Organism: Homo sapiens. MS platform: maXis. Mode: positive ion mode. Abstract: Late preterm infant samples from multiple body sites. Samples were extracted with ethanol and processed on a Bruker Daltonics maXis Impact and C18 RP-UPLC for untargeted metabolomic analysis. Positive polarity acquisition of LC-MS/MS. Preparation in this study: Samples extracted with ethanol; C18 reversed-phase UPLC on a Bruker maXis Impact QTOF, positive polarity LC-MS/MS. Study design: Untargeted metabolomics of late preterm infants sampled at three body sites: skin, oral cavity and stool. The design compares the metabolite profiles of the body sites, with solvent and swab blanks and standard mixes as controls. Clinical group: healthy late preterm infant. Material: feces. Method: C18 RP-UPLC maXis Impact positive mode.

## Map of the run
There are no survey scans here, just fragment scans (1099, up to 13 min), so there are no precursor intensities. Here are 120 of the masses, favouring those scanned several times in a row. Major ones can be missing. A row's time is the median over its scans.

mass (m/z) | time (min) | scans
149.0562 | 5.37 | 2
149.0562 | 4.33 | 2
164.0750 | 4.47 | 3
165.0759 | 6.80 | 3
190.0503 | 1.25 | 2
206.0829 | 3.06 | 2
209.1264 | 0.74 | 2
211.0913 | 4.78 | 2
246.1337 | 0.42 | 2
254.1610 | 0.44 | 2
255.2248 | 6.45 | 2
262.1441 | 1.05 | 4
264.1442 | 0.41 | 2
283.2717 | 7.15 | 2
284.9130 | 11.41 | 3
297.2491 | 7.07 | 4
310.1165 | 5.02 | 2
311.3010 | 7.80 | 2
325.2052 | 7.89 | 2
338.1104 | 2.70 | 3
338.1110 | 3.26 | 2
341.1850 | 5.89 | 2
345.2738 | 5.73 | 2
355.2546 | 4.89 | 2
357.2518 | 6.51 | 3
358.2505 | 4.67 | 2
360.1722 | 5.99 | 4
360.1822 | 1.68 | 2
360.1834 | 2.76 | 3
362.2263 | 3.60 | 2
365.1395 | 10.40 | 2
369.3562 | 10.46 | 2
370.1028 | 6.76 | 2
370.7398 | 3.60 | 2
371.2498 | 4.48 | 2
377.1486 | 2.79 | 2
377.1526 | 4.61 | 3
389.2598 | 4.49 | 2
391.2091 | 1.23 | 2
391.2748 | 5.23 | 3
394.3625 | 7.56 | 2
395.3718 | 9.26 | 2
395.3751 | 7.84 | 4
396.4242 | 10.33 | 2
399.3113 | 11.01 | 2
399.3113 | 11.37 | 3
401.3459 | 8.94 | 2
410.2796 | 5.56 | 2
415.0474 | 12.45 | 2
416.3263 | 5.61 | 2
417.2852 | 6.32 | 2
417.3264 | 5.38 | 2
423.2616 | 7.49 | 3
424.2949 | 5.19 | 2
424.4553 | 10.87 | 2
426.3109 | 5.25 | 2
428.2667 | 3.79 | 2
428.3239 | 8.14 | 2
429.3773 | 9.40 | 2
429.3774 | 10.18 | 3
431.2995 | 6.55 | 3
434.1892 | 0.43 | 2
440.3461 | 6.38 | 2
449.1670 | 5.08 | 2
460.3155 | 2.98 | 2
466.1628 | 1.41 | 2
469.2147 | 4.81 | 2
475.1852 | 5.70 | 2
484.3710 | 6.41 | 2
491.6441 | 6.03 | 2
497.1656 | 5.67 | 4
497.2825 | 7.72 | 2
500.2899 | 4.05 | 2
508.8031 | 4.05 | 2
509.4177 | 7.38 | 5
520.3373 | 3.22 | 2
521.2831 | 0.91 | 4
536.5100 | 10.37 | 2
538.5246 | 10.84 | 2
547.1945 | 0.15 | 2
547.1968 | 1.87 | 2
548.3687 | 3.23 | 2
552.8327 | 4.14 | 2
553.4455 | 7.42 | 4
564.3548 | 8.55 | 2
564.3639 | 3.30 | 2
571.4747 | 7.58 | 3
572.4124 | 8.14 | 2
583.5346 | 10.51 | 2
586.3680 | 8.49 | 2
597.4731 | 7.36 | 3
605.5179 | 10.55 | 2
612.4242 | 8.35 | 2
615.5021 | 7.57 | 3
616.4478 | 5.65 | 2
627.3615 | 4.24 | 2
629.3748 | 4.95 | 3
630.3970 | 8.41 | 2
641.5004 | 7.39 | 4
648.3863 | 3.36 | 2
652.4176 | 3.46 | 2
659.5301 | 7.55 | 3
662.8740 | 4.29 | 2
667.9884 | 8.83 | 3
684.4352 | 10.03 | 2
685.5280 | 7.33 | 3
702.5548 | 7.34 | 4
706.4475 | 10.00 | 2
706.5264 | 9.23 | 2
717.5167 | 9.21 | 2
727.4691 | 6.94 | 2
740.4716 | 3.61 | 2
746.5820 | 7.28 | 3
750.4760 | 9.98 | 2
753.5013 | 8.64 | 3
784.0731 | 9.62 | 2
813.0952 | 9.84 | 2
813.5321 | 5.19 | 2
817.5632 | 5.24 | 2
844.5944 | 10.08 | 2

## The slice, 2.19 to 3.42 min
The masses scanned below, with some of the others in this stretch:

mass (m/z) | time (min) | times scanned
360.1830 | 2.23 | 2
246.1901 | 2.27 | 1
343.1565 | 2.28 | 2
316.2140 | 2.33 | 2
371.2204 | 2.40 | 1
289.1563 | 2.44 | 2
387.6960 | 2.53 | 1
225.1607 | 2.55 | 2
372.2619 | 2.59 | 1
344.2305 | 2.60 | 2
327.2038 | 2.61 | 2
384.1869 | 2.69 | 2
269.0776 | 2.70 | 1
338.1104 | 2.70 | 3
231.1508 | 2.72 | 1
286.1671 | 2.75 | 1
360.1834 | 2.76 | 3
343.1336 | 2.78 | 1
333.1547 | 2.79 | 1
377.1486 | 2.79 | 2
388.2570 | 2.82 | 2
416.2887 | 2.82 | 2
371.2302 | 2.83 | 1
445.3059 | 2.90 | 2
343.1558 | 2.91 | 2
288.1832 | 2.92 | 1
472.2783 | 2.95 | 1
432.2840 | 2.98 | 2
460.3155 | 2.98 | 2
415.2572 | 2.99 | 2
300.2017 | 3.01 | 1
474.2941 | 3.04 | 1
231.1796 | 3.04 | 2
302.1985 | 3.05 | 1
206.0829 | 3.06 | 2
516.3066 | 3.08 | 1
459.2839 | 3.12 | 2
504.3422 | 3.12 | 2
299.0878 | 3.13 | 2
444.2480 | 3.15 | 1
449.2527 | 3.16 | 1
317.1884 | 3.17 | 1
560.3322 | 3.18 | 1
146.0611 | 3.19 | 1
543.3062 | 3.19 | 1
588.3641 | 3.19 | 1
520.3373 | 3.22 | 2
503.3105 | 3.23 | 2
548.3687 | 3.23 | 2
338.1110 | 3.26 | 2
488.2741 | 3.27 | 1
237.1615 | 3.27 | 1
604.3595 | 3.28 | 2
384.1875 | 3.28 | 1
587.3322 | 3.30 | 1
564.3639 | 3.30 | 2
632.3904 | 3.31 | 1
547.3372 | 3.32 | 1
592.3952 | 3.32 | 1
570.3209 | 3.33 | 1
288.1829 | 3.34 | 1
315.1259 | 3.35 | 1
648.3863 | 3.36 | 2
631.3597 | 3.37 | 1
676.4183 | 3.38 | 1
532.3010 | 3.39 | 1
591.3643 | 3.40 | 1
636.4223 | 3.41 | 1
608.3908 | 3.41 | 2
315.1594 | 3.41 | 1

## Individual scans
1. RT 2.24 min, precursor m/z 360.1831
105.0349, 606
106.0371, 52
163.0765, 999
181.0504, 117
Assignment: Tentatively Di(propylene glycol) dibenzoate, CC(COCC(C)OC(=O)c1ccccc1)OC(=O)c1ccccc1 (C20H22O5, [M+NH4]+). Class: Benzene and substituted derivatives.
Peaks:
  181.0504 C9H9O4+ loss of C11H17NO
  163.0765 C10H11O2+ loss of C10H15NO3
  105.0349 C7H5O+
Structure candidates for C20H22O5 [M+NH4]+, most likely first:
  Di(propylene glycol) dibenzoate, CC(COCC(C)OC(=O)c1ccccc1)OC(=O)c1ccccc1 (62%)
  2-(2-benzoyloxypropoxy)propyl benzoate, CC(COC(=O)c1ccccc1)OCC(C)OC(=O)c1ccccc1 (14%)
  2-(1-benzoyloxypropan-2-yloxy)propyl benzoate, CC(COC(=O)c1ccccc1)OC(C)COC(=O)c1ccccc1 (6%)
  3-(3-benzoyloxypropoxy)propyl benzoate, O=C(OCCCOCCCOC(=O)c1ccccc1)c1ccccc1 (4%)
  something else (14%)

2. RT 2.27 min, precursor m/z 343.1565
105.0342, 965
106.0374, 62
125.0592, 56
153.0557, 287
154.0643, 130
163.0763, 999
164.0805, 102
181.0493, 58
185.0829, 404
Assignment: Tentatively Di(propylene glycol) dibenzoate, CC(COCC(C)OC(=O)c1ccccc1)OC(=O)c1ccccc1 (C20H22O5, [M+H]+). Class: Benzene and substituted derivatives.
Peaks:
  185.0829 C9H13O4+ loss of C11H10O
  181.0493 C9H9O4+ loss of C11H14O
  163.0763 C10H11O2+ loss of C10H12O3
  153.0557 C8H9O3+ loss of C12H14O2
  125.0592 C7H9O2+
  105.0342 C7H5O+
Structure candidates for C20H22O5 [M+H]+, most likely first:
  Di(propylene glycol) dibenzoate, CC(COCC(C)OC(=O)c1ccccc1)OC(=O)c1ccccc1 (58%)
  2-(2-benzoyloxypropoxy)propyl benzoate, CC(COC(=O)c1ccccc1)OCC(C)OC(=O)c1ccccc1 (11%)
  3-(3-benzoyloxypropoxy)propyl benzoate, O=C(OCCCOCCCOC(=O)c1ccccc1)c1ccccc1 (10%)
  2-(1-benzoyloxypropan-2-yloxy)propyl benzoate, CC(COC(=O)c1ccccc1)OC(C)COC(=O)c1ccccc1 (9%)
  something else (12%)

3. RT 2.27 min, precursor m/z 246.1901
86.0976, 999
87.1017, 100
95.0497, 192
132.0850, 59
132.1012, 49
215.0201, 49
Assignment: Ranked ion formulas (unconfirmed): C13H28NOS+ 0.47. By mass alone: 86.0976 C5H12N+.

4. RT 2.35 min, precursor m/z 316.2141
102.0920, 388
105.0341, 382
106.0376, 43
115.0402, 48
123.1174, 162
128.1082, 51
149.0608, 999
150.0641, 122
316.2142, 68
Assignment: Likely formula C16H29NO5 ([M+H]+, ion C16H30NO5+). A better scan would help confirm this.
Peaks:
  316.2142 precursor
  149.0608 C9H9O2+
  128.1082 C7H14NO+ loss of C9H16O4
  123.1174 C9H15+ loss of C7H15NO5
  115.0402 C5H7O3+
  105.0341 C7H5O+
  102.0920 C5H12NO+
Structure candidates for C16H29NO5 [M+H]+, most likely first:
  COC(=O)CCC(=O)OCCN1C(C)(C)CC(O)CC1(C)C (9%)
  CC1(C)CC(OC(=O)CCCC(=O)O)CC(C)(C)N1CCO (in silico) (3%)
  something else (88%)

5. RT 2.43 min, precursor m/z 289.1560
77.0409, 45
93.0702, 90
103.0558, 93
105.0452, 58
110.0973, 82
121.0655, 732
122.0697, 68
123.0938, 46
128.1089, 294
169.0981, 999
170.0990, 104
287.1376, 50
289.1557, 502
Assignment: Ranked ion formulas (unconfirmed): C16H21N2O3+ 0.75. If right, neutral C16H20N2O3, [M+H]+. If C16H21N2O3+: peaks explained: 169.0981 C8H13N2O2+, 128.1089 C7H14NO+, 123.0938 C7H11N2+, 121.0655 C8H9O+, 110.0973 C7H12N+, 105.0452 C6H5N2+, 103.0558 C8H7+, 93.0702 C7H9+.

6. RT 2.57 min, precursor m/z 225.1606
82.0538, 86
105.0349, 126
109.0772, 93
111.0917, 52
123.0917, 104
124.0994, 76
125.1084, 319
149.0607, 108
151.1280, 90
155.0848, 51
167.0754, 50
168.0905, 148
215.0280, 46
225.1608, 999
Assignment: Likely formula C12H20N2O2 ([M+H]+, ion C12H21N2O2+). A better scan would help confirm this.
Peaks:
  225.1608 precursor
  125.1084 C7H13N2+ loss of C5H8O2
  123.0917 C7H11N2+ loss of C5H10O2
  111.0917 C6H11N2+ loss of C6H10O2
  109.0772 C6H9N2+ loss of C6H12O2
  105.0349 C7H5O+

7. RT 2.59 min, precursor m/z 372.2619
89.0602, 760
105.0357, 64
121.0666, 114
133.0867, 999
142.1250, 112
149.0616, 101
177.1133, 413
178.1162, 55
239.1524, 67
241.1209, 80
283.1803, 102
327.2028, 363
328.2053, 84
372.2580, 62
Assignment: Likely formula C16H34O8 ([M+NH4]+, ion C16H38NO8+). Class: Organooxygen compounds.
Peaks:
  372.2580 precursor
  327.2028 C14H31O8+ loss of C2H7N
  239.1524 C10H23O6+ loss of C6H15NO2
  177.1133 C8H17O4+
  149.0616 C9H9O2+
  133.0867 C6H13O3+
  121.0666 C8H9O+
  105.0357 C7H5O+
  89.0602 C4H9O2+

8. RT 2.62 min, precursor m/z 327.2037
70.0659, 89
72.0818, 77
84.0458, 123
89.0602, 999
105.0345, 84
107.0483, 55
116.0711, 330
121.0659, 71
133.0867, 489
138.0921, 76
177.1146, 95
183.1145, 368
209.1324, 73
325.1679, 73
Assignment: Likely formula C18H30O3S ([M+H]+, ion C18H31O3S+). A better scan would help confirm this.
Peaks:
  209.1324 C16H17+
  121.0659 C8H9O+
  107.0483 C7H7O+
  105.0345 C7H5O+

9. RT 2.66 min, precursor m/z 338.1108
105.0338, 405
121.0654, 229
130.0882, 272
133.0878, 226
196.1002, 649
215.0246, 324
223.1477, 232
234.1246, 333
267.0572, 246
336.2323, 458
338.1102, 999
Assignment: Ion formula probably C18H18NaO5+. The selected precursor is its M+1 isotope peak.

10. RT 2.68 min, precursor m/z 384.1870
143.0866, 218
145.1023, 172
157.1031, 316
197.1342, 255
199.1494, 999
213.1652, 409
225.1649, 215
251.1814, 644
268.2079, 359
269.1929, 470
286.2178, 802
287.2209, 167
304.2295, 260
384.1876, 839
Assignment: Likely formula C19H29NO5S ([M+H]+, ion C19H30NO5S+). Class: Steroids and steroid derivatives.
Peaks:
  384.1876 precursor
  304.2295 C19H30NO2+ loss of SO3
  286.2178 C19H28NO+ loss of H2O4S
  269.1929 C16H29OS+ loss of C3HNO4
  225.1649 C17H21+
  213.1652 C16H21+ loss of C3H9NO5S
  199.1494 C15H19+ loss of C4H11NO5S
  197.1342 C15H17+
  157.1031 C12H13+
  145.1023 C11H13+
  143.0866 C11H11+

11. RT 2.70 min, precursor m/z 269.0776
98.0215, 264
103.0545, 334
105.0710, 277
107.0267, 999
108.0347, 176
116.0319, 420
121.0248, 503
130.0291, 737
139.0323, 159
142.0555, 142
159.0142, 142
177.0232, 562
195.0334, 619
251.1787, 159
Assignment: By mass alone: 105.0710 C8H9+.

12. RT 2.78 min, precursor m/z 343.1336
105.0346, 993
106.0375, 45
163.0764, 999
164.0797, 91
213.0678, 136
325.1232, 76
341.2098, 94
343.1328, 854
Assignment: Ranked ion formulas (unconfirmed): C15H23N2O5S+ 0.33; C18H19N2O5+ 0.16.

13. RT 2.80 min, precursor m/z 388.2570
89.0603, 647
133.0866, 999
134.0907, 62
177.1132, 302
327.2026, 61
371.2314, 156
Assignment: [M+NH4]+ of C16H34O9, probably Octaethylene glycol, OCCOCCOCCOCCOCCOCCOCCOCCO.
Peaks:
  371.2314 C16H35O9+ loss of NH3
  327.2026 C14H31O8+ (*OCCOCCOCCOCCOCCOCCOCCO)
  177.1132 C8H17O4+ (*CCOCCOCCOCCO)
  133.0866 C6H13O3+ (*CCOCCOCCO)
  89.0603 C4H9O2+ (*CCOCCO)
Structure candidates for C16H34O9 [M+NH4]+, most likely first:
  Octaethylene glycol, OCCOCCOCCOCCOCCOCCOCCOCCO (89%)
  something else (11%)

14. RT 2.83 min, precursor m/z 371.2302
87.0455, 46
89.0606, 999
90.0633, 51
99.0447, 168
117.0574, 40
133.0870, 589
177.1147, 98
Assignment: Appears at about the same time as scan 13, and together they fit one molecule, C16H34O9, as [M+NH4]+ there and [M+H]+ here. [M+H]+ of C16H34O9, probably Octaethylene glycol, OCCOCCOCCOCCOCCOCCOCCOCCO.
Peaks:
  177.1147 C8H17O4+ (*CCOCCOCCOCCO)
  133.0870 C6H13O3+ (*CCOCCOCCO)
  99.0447 C5H7O2+
  89.0606 C4H9O2+ (*CCOCCO)
  87.0455 C4H7O2+
Structure candidates for C16H34O9 [M+H]+, most likely first:
  Octaethylene glycol, OCCOCCOCCOCCOCCOCCOCCOCCO (89%)
  something else (11%)

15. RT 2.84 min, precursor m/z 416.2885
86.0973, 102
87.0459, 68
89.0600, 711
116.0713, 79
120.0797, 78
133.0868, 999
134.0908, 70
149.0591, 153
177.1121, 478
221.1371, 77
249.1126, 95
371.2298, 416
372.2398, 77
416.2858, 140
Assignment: Likely formula C18H38O9 ([M+NH4]+, ion C18H42NO9+).
Peaks:
  416.2858 precursor
  371.2298 C16H35O9+ loss of C2H7N
  177.1121 C8H17O4+
  149.0591 C9H9O2+
  133.0868 C6H13O3+
  89.0600 C4H9O2+
  87.0459 C4H7O2+
Structure candidates for C18H38O9 [M+NH4]+, most likely first:
  3,6,9,12,15,18,21,24-octaoxahexacosan-1-ol, CCOCCOCCOCCOCCOCCOCCOCCOCCO (41%)
  something else (59%)

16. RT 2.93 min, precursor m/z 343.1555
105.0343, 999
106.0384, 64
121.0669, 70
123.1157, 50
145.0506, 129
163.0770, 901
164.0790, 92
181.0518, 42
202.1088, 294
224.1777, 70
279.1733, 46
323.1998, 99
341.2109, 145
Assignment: [M+H]+ of C20H22O5; a weak lead is Di(propylene glycol) dibenzoate, CC(COCC(C)OC(=O)c1ccccc1)OC(=O)c1ccccc1 or something close to it. A better scan would help confirm this.
Peaks:
  181.0518 C9H9O4+ loss of C11H14O
  163.0770 C10H11O2+ loss of C10H12O3
  145.0506 C6H9O4+ loss of C14H14O
  121.0669 C8H9O+
  105.0343 C7H5O+
Structure candidates for C20H22O5 [M+H]+, most likely first:
  Di(propylene glycol) dibenzoate, CC(COCC(C)OC(=O)c1ccccc1)OC(=O)c1ccccc1 (28%)
  2-(2-benzoyloxypropoxy)propyl benzoate, CC(COC(=O)c1ccccc1)OCC(C)OC(=O)c1ccccc1 (17%)
  3-(3-benzoyloxypropoxy)propyl benzoate, O=C(OCCCOCCCOC(=O)c1ccccc1)c1ccccc1 (9%)
  something else (46%)

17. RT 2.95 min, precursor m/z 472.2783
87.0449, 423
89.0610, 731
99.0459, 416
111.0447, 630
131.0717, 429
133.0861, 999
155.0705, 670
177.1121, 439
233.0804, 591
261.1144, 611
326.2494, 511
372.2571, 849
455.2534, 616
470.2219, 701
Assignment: Likely formula C20H38O11 ([M+NH4]+, ion C20H42NO11+). A better scan would help confirm this.
Peaks:
  455.2534 C20H39O11+ loss of NH3
  233.0804 C13H13O4+
  177.1121 C8H17O4+
  155.0705 C8H11O3+
  133.0861 C6H13O3+
  131.0717 C6H11O3+
  111.0447 C6H7O2+
  99.0459 C5H7O2+
  89.0610 C4H9O2+
  87.0449 C4H7O2+

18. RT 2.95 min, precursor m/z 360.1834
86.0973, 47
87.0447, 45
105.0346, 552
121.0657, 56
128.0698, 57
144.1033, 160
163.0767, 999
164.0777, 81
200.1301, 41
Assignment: Tentatively Di(propylene glycol) dibenzoate, CC(COCC(C)OC(=O)c1ccccc1)OC(=O)c1ccccc1 (C20H22O5, [M+NH4]+).
Peaks:
  200.1301 C10H18NO3+ loss of C10H8O2
  163.0767 C10H11O2+ loss of C10H15NO3
  121.0657 C8H9O+
  105.0346 C7H5O+
  87.0447 C4H7O2+
Structure candidates for C20H22O5 [M+NH4]+, most likely first:
  Di(propylene glycol) dibenzoate, CC(COCC(C)OC(=O)c1ccccc1)OC(=O)c1ccccc1 (60%)
  2-(2-benzoyloxypropoxy)propyl benzoate, CC(COC(=O)c1ccccc1)OCC(C)OC(=O)c1ccccc1 (14%)
  2-(1-benzoyloxypropan-2-yloxy)propyl benzoate, CC(COC(=O)c1ccccc1)OC(C)COC(=O)c1ccccc1 (6%)
  3-(3-benzoyloxypropoxy)propyl benzoate, O=C(OCCCOCCCOC(=O)c1ccccc1)c1ccccc1 (4%)
  something else (16%)

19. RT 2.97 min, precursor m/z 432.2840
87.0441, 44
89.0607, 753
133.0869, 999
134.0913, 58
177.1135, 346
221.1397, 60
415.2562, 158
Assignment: [M+NH4]+ of C18H38O10, probably Nonaethylene glycol, OCCOCCOCCOCCOCCOCCOCCOCCOCCO.
Peaks:
  415.2562 C18H39O10+ loss of NH3
  221.1397 C10H21O5+ (*CCOCCOCCOCCOCCO)
  177.1135 C8H17O4+ (*CCOCCOCCOCCO)
  133.0869 C6H13O3+ (*CCOCCOCCO)
  89.0607 C4H9O2+ (*CCOCCO)
  87.0441 C4H7O2+
Structure candidates for C18H38O10 [M+NH4]+, most likely first:
  Nonaethylene glycol, OCCOCCOCCOCCOCCOCCOCCOCCOCCO (88%)
  something else (12%)

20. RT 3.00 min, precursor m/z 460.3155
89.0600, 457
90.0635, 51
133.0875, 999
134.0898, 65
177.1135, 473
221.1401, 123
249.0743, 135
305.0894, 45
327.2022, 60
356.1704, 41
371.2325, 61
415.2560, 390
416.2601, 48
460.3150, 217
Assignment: Tentatively PEG-10EO, CCOCCOCCOCCOCCOCCOCCOCCOCCOCCO (C20H42O10, [M+NH4]+). Class: Organooxygen compounds.
Peaks:
  460.3150 precursor
  415.2560 C18H39O10+ loss of C2H7N
  371.2325 C16H35O9+ loss of C4H11NO
  327.2022 C14H31O8+ loss of C6H15NO2
  221.1401 C10H21O5+
  177.1135 C8H17O4+
  133.0875 C6H13O3+
  89.0600 C4H9O2+
Structure candidates for C20H42O10 [M+NH4]+, most likely first:
  PEG-10EO, CCOCCOCCOCCOCCOCCOCCOCCOCCOCCO (52%)
  something else (48%)

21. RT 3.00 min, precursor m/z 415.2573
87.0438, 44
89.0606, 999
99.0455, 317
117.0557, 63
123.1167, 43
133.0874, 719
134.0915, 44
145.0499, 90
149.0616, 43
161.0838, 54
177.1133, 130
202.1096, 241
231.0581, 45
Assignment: Elutes with scan 19, and the two masses fit one molecule, C18H38O10, as [M+NH4]+ there and [M+H]+ here. [M+H]+ of C18H38O10, probably Nonaethylene glycol, OCCOCCOCCOCCOCCOCCOCCOCCOCCO. Class: Organooxygen compounds.
Peaks:
  177.1133 C8H17O4+ (*CCOCCOCCOCCO)
  149.0616 C9H9O2+
  145.0499 C6H9O4+
  133.0874 C6H13O3+ (*CCOCCOCCO)
  123.1167 C9H15+
  117.0557 C5H9O3+
  99.0455 C5H7O2+
  89.0606 C4H9O2+ (*CCOCCO)
  87.0438 C4H7O2+
Structure candidates for C18H38O10 [M+H]+, most likely first:
  Nonaethylene glycol, OCCOCCOCCOCCOCCOCCOCCOCCOCCO (82%)
  something else (18%)

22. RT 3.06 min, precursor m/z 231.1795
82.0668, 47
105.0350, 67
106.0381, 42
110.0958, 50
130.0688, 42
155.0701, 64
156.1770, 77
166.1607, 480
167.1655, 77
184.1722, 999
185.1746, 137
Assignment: By mass alone: 156.1770 C10H22N+.

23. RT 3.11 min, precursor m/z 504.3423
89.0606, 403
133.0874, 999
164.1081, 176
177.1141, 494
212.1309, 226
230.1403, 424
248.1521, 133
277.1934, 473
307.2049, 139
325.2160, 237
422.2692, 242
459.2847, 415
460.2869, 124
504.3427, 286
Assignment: Ion formula C22H50NO11+; adduct and structure open. A better scan would help confirm this.
Peaks:
  504.3427 precursor
  459.2847 C20H43O11+ loss of C2H7N
  248.1521 C11H22NO5+
  230.1403 C11H20NO4+
  212.1309 C11H18NO3+
  177.1141 C8H17O4+
  164.1081 C10H14NO+
  133.0874 C6H13O3+
  89.0606 C4H9O2+

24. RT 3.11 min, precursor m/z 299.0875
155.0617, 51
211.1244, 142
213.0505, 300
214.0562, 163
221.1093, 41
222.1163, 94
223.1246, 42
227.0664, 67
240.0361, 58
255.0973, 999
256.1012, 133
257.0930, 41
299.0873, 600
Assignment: Ion formula probably C16H15N2O2S+.
Peaks:
  299.0873 precursor
  255.0973 C15H15N2S+ loss of CO2
  227.0664 C13H11N2S+ loss of C3H4O2
  223.1246 C15H15N2+ loss of CO2S
  221.1093 C15H13N2+ loss of CH2O2S
  213.0505 C12H9N2S+ loss of C4H6O2
  211.1244 C14H15N2+ loss of C2O2S
  155.0617 C10H7N2+ loss of C6H8O2S

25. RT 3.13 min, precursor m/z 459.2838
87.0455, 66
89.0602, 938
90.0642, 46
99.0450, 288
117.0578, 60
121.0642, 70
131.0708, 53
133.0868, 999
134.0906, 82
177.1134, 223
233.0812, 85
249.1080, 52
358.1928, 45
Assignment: [M+H]+ of C20H42O11, probably decaethylene glycol, OCCOCCOCCOCCOCCOCCOCCOCCOCCOCCO.
Peaks:
  233.0812 C13H13O4+
  177.1134 C8H17O4+ (*CCOCCOCCOCCO)
  133.0868 C6H13O3+ (*CCOCCOCCO)
  131.0708 C6H11O3+
  121.0642 C8H9O+
  99.0450 C5H7O2+
  89.0602 C4H9O2+ (*CCOCCO)
  87.0455 C4H7O2+
Structure candidates for C20H42O11 [M+H]+, most likely first:
  decaethylene glycol, OCCOCCOCCOCCOCCOCCOCCOCCOCCOCCO (74%)
  something else (26%)

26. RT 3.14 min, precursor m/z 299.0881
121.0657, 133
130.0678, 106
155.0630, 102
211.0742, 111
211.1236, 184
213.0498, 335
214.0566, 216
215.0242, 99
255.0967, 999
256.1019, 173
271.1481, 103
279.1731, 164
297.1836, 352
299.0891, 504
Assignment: Ion formula probably C16H15N2O2S+. A better scan would help confirm this.
Peaks:
  299.0891 precursor
  255.0967 C15H15N2S+ loss of CO2
  213.0498 C12H9N2S+ loss of C4H6O2
  211.1236 C14H15N2+ loss of C2O2S
  155.0630 C10H7N2+ loss of C6H8O2S
  121.0657 C8H9O+ loss of C8H6N2OS

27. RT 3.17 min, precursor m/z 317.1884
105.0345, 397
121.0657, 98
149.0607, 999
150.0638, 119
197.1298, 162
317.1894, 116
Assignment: Ranked ion formulas (unconfirmed): C18H25N2O3+ 0.60. If right, neutral C18H24N2O3, [M+H]+. If C18H25N2O3+: peaks explained: 197.1298 C10H17N2O2+, 149.0607 C9H9O2+, 121.0657 C8H9O+, 105.0345 C7H5O+.

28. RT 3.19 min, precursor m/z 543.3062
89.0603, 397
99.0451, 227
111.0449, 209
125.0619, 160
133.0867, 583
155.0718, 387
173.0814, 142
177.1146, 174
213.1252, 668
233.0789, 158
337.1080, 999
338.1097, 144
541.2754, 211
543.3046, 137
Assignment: Ion formula C24H47O13+; adduct and structure open. A better scan would help confirm this.

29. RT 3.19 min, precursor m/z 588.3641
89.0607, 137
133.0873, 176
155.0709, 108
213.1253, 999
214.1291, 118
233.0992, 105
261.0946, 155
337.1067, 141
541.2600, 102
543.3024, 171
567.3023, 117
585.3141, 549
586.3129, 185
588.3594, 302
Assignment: Ion formula probably C26H54NO13+. Another ion of the same compound would help confirm this.

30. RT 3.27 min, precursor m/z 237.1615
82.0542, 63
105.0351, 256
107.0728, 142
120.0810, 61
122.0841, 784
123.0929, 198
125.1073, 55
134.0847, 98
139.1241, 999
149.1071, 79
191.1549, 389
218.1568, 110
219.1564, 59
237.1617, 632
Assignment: Likely formula C13H20N2O2 ([M+H]+, ion C13H21N2O2+).
Peaks:
  237.1617 precursor
  191.1549 C12H19N2+ loss of CH2O2
  149.1071 C9H13N2+ loss of C4H8O2
  139.1241 C8H15N2+ loss of C5H6O2
  125.1073 C7H13N2+ loss of C6H8O2
  123.0929 C7H11N2+ loss of C6H10O2
  120.0810 C8H10N+ loss of C5H11NO2
  105.0351 C7H5O+ loss of C6H16N2O

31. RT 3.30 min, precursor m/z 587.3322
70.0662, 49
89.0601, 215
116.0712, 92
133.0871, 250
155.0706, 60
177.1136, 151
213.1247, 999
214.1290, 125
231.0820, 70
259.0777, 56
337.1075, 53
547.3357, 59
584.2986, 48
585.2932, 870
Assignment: Ion formula C26H51O14+; adduct and structure open. A better scan would help confirm this. Some main peaks are unassigned, so the spectrum may be mixed.

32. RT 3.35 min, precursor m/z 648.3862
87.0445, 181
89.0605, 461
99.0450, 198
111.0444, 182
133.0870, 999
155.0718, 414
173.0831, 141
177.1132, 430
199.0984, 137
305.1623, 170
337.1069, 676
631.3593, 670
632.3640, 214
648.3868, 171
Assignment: Likely formula C28H54O15 ([M+NH4]+, ion C28H58NO15+).
Peaks:
  648.3868 precursor
  631.3593 C28H55O15+ loss of NH3
  305.1623 C14H25O7+
  199.0984 C10H15O4+
  177.1132 C8H17O4+
  173.0831 C8H13O4+
  155.0718 C8H11O3+
  133.0870 C6H13O3+
  111.0444 C6H7O2+
  99.0450 C5H7O2+
  89.0605 C4H9O2+
  87.0445 C4H7O2+
Structure candidates for C28H54O15 [M+NH4]+, most likely first:
  O=C(O)CCCCC(=O)OCCOCCOCCOCCOCCOCCOCCOCCOCCOCCOCCO (4%)
  OCCOCCOCCOCCOCCOCCOC1COC2C(OCCOCCOCCOCCOCCO)COC12 (in silico) (3%)
  O=C(CCCCC(=O)OCCOCCOCCOCCOCCOCCO)OCCOCCOCCOCCOCCO (in silico) (3%)
  something else (90%)

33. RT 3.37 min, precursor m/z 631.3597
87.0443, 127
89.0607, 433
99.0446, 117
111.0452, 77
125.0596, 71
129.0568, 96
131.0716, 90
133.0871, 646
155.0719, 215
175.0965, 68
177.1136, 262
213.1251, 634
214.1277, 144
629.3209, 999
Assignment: Comes out with scan 32, and together they fit one molecule, C28H54O15, as [M+NH4]+ there and [M+H]+ here. That would make the ion C28H55O15+.
Peaks:
  177.1136 C8H17O4+
  175.0965 C8H15O4+
  155.0719 C8H11O3+
  133.0871 C6H13O3+
  131.0716 C6H11O3+
  129.0568 C6H9O3+
  125.0596 C7H9O2+
  111.0452 C6H7O2+
  99.0446 C5H7O2+
  89.0607 C4H9O2+
  87.0443 C4H7O2+

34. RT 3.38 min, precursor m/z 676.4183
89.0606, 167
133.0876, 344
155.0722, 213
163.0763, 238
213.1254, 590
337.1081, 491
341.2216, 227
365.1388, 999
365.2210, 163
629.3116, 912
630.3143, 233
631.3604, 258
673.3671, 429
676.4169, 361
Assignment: Precursor loses C2H7N to 631.3604. By mass alone: 89.0606 C4H9O2+.

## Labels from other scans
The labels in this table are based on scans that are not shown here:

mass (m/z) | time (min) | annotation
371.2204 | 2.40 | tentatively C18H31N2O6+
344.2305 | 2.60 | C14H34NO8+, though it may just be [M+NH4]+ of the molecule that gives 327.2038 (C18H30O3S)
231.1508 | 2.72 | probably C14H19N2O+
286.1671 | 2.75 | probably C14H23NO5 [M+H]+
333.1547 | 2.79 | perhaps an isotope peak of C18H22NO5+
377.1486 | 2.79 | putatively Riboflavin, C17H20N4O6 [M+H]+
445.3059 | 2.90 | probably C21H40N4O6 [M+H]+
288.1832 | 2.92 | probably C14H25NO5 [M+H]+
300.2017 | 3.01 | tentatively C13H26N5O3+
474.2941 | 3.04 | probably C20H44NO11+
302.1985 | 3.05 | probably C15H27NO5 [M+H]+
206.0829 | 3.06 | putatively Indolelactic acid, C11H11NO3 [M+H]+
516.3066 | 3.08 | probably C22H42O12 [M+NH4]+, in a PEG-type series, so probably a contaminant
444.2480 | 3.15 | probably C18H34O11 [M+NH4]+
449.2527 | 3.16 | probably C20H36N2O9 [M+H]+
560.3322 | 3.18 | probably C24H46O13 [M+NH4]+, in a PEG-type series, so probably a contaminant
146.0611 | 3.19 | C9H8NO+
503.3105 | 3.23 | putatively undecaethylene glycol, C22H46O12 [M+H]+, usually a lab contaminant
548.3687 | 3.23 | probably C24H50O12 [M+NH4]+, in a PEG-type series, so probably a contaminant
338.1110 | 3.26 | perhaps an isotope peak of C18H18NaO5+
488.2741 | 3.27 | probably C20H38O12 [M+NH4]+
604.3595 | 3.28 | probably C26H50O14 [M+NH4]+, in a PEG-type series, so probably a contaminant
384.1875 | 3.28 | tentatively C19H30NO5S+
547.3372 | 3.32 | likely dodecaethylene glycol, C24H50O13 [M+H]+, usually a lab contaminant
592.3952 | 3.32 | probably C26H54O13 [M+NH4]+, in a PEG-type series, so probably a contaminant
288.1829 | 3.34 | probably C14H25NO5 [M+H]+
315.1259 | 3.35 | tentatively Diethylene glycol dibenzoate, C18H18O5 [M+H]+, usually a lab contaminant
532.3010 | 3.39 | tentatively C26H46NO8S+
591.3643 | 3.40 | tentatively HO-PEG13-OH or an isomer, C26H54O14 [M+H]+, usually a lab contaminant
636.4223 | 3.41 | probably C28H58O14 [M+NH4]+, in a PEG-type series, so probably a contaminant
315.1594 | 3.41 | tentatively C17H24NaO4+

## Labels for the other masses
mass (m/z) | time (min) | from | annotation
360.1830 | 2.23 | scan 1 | tentatively Di(propylene glycol) dibenzoate, C20H22O5 [M+NH4]+, usually a lab contaminant
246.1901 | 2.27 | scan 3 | unlabelled
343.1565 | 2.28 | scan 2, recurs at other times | tentatively Di(propylene glycol) dibenzoate, C20H22O5 [M+H]+, usually a lab contaminant (perhaps background, or a peak's tail)
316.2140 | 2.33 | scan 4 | probably C16H29NO5 [M+H]+
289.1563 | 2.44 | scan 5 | unlabelled
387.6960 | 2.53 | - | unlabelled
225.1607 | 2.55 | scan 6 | probably C12H20N2O2 [M+H]+
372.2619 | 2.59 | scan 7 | probably C16H34O8 [M+NH4]+, in a PEG-type series, so probably a contaminant
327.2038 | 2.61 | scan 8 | probably C18H30O3S [M+H]+, in a PEG-type series, so probably a contaminant
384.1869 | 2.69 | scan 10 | probably C19H29NO5S [M+H]+
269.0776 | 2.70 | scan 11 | unlabelled
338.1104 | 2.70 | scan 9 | perhaps an isotope peak of C18H18NaO5+
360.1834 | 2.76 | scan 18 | tentatively Di(propylene glycol) dibenzoate, C20H22O5 [M+NH4]+, usually a lab contaminant
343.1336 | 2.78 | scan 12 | unlabelled
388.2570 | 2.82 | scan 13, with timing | probably [M+NH4]+ of the molecule that gives 371.2302 (likely Octaethylene glycol), usually a lab contaminant
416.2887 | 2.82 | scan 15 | probably C18H38O9 [M+NH4]+, in a PEG-type series, so probably a contaminant
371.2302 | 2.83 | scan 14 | likely Octaethylene glycol, C16H34O9 [M+H]+, usually a lab contaminant
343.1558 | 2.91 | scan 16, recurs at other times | tentatively Di(propylene glycol) dibenzoate or an isomer, C20H22O5 [M+H]+, usually a lab contaminant (perhaps background, or a peak's tail)
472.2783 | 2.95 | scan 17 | probably C20H38O11 [M+NH4]+, in a PEG-type series, so probably a contaminant
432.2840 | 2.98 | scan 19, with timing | probably [M+NH4]+ of the molecule that gives 415.2572 (likely Nonaethylene glycol), usually a lab contaminant
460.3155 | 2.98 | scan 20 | tentatively PEG-10EO, C20H42O10 [M+NH4]+, usually a lab contaminant
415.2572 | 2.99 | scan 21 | likely Nonaethylene glycol, C18H38O10 [M+H]+, usually a lab contaminant
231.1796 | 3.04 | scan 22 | unlabelled
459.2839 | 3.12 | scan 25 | likely decaethylene glycol, C20H42O11 [M+H]+, usually a lab contaminant
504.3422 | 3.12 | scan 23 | probably C22H50NO11+, in a PEG-type series, so probably a contaminant
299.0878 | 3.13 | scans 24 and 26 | tentatively C16H15N2O2S+
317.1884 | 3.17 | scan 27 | unlabelled
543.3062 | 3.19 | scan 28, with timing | probably [M+H]+ of the molecule that gives 560.3322 (C24H46O13), in a PEG-type series, so probably a contaminant
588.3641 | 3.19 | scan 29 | tentatively C26H54NO13+
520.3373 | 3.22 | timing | probably [M+NH4]+ of the molecule that gives 503.3105 (putatively undecaethylene glycol), usually a lab contaminant
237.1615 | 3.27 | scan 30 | probably C13H20N2O2 [M+H]+
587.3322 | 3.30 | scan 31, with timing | probably [M+H]+ of the molecule that gives 604.3595 (C26H50O14), in a PEG-type series, so probably a contaminant
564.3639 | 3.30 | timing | probably [M+NH4]+ of the molecule that gives 547.3372 (likely dodecaethylene glycol), usually a lab contaminant
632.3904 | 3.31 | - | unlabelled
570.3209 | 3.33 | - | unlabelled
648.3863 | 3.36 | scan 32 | probably C28H54O15 [M+NH4]+, in a PEG-type series, so probably a contaminant
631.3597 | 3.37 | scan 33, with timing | probably [M+H]+ of the molecule that gives 648.3863 (C28H54O15), in a PEG-type series, so probably a contaminant
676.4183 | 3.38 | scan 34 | unlabelled
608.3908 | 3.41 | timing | probably [M+NH4]+ of the molecule that gives 591.3643 (tentatively HO-PEG13-OH or an isomer), usually a lab contaminant

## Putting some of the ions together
- At 2.83 min, 2 masses probably come from one molecule, likely Octaethylene glycol (C16H34O9), usually a lab contaminant: 371.2302 [M+H]+ and 388.2570 [M+NH4]+.
- At 2.99 min, 2 masses probably come from one molecule, likely Nonaethylene glycol (C18H38O10), usually a lab contaminant: 415.2572 [M+H]+ and 432.2840 [M+NH4]+.
- At 3.18 min, 2 masses probably come from one molecule, C24H46O13, in a PEG-type series, so probably a contaminant: 560.3322 [M+NH4]+ and 543.3062 [M+H]+.
- At 3.23 min, 2 masses probably come from one molecule, putatively undecaethylene glycol (C22H46O12), usually a lab contaminant: 503.3105 [M+H]+ and 520.3373 [M+NH4]+.
- At 3.28 min, 2 masses probably come from one molecule, C26H50O14, in a PEG-type series, so probably a contaminant: 604.3595 [M+NH4]+ and 587.3322 [M+H]+.
- At 3.32 min, 2 masses probably come from one molecule, likely dodecaethylene glycol (C24H50O13), usually a lab contaminant: 547.3372 [M+H]+ and 564.3639 [M+NH4]+.
- At 3.36 min, 2 masses probably come from one molecule, C28H54O15, in a PEG-type series, so probably a contaminant: 648.3863 [M+NH4]+ and 631.3597 [M+H]+.
- At 3.40 min, 2 masses probably come from one molecule, tentatively HO-PEG13-OH or an isomer (C26H54O14), usually a lab contaminant: 591.3643 [M+H]+ and 608.3908 [M+NH4]+.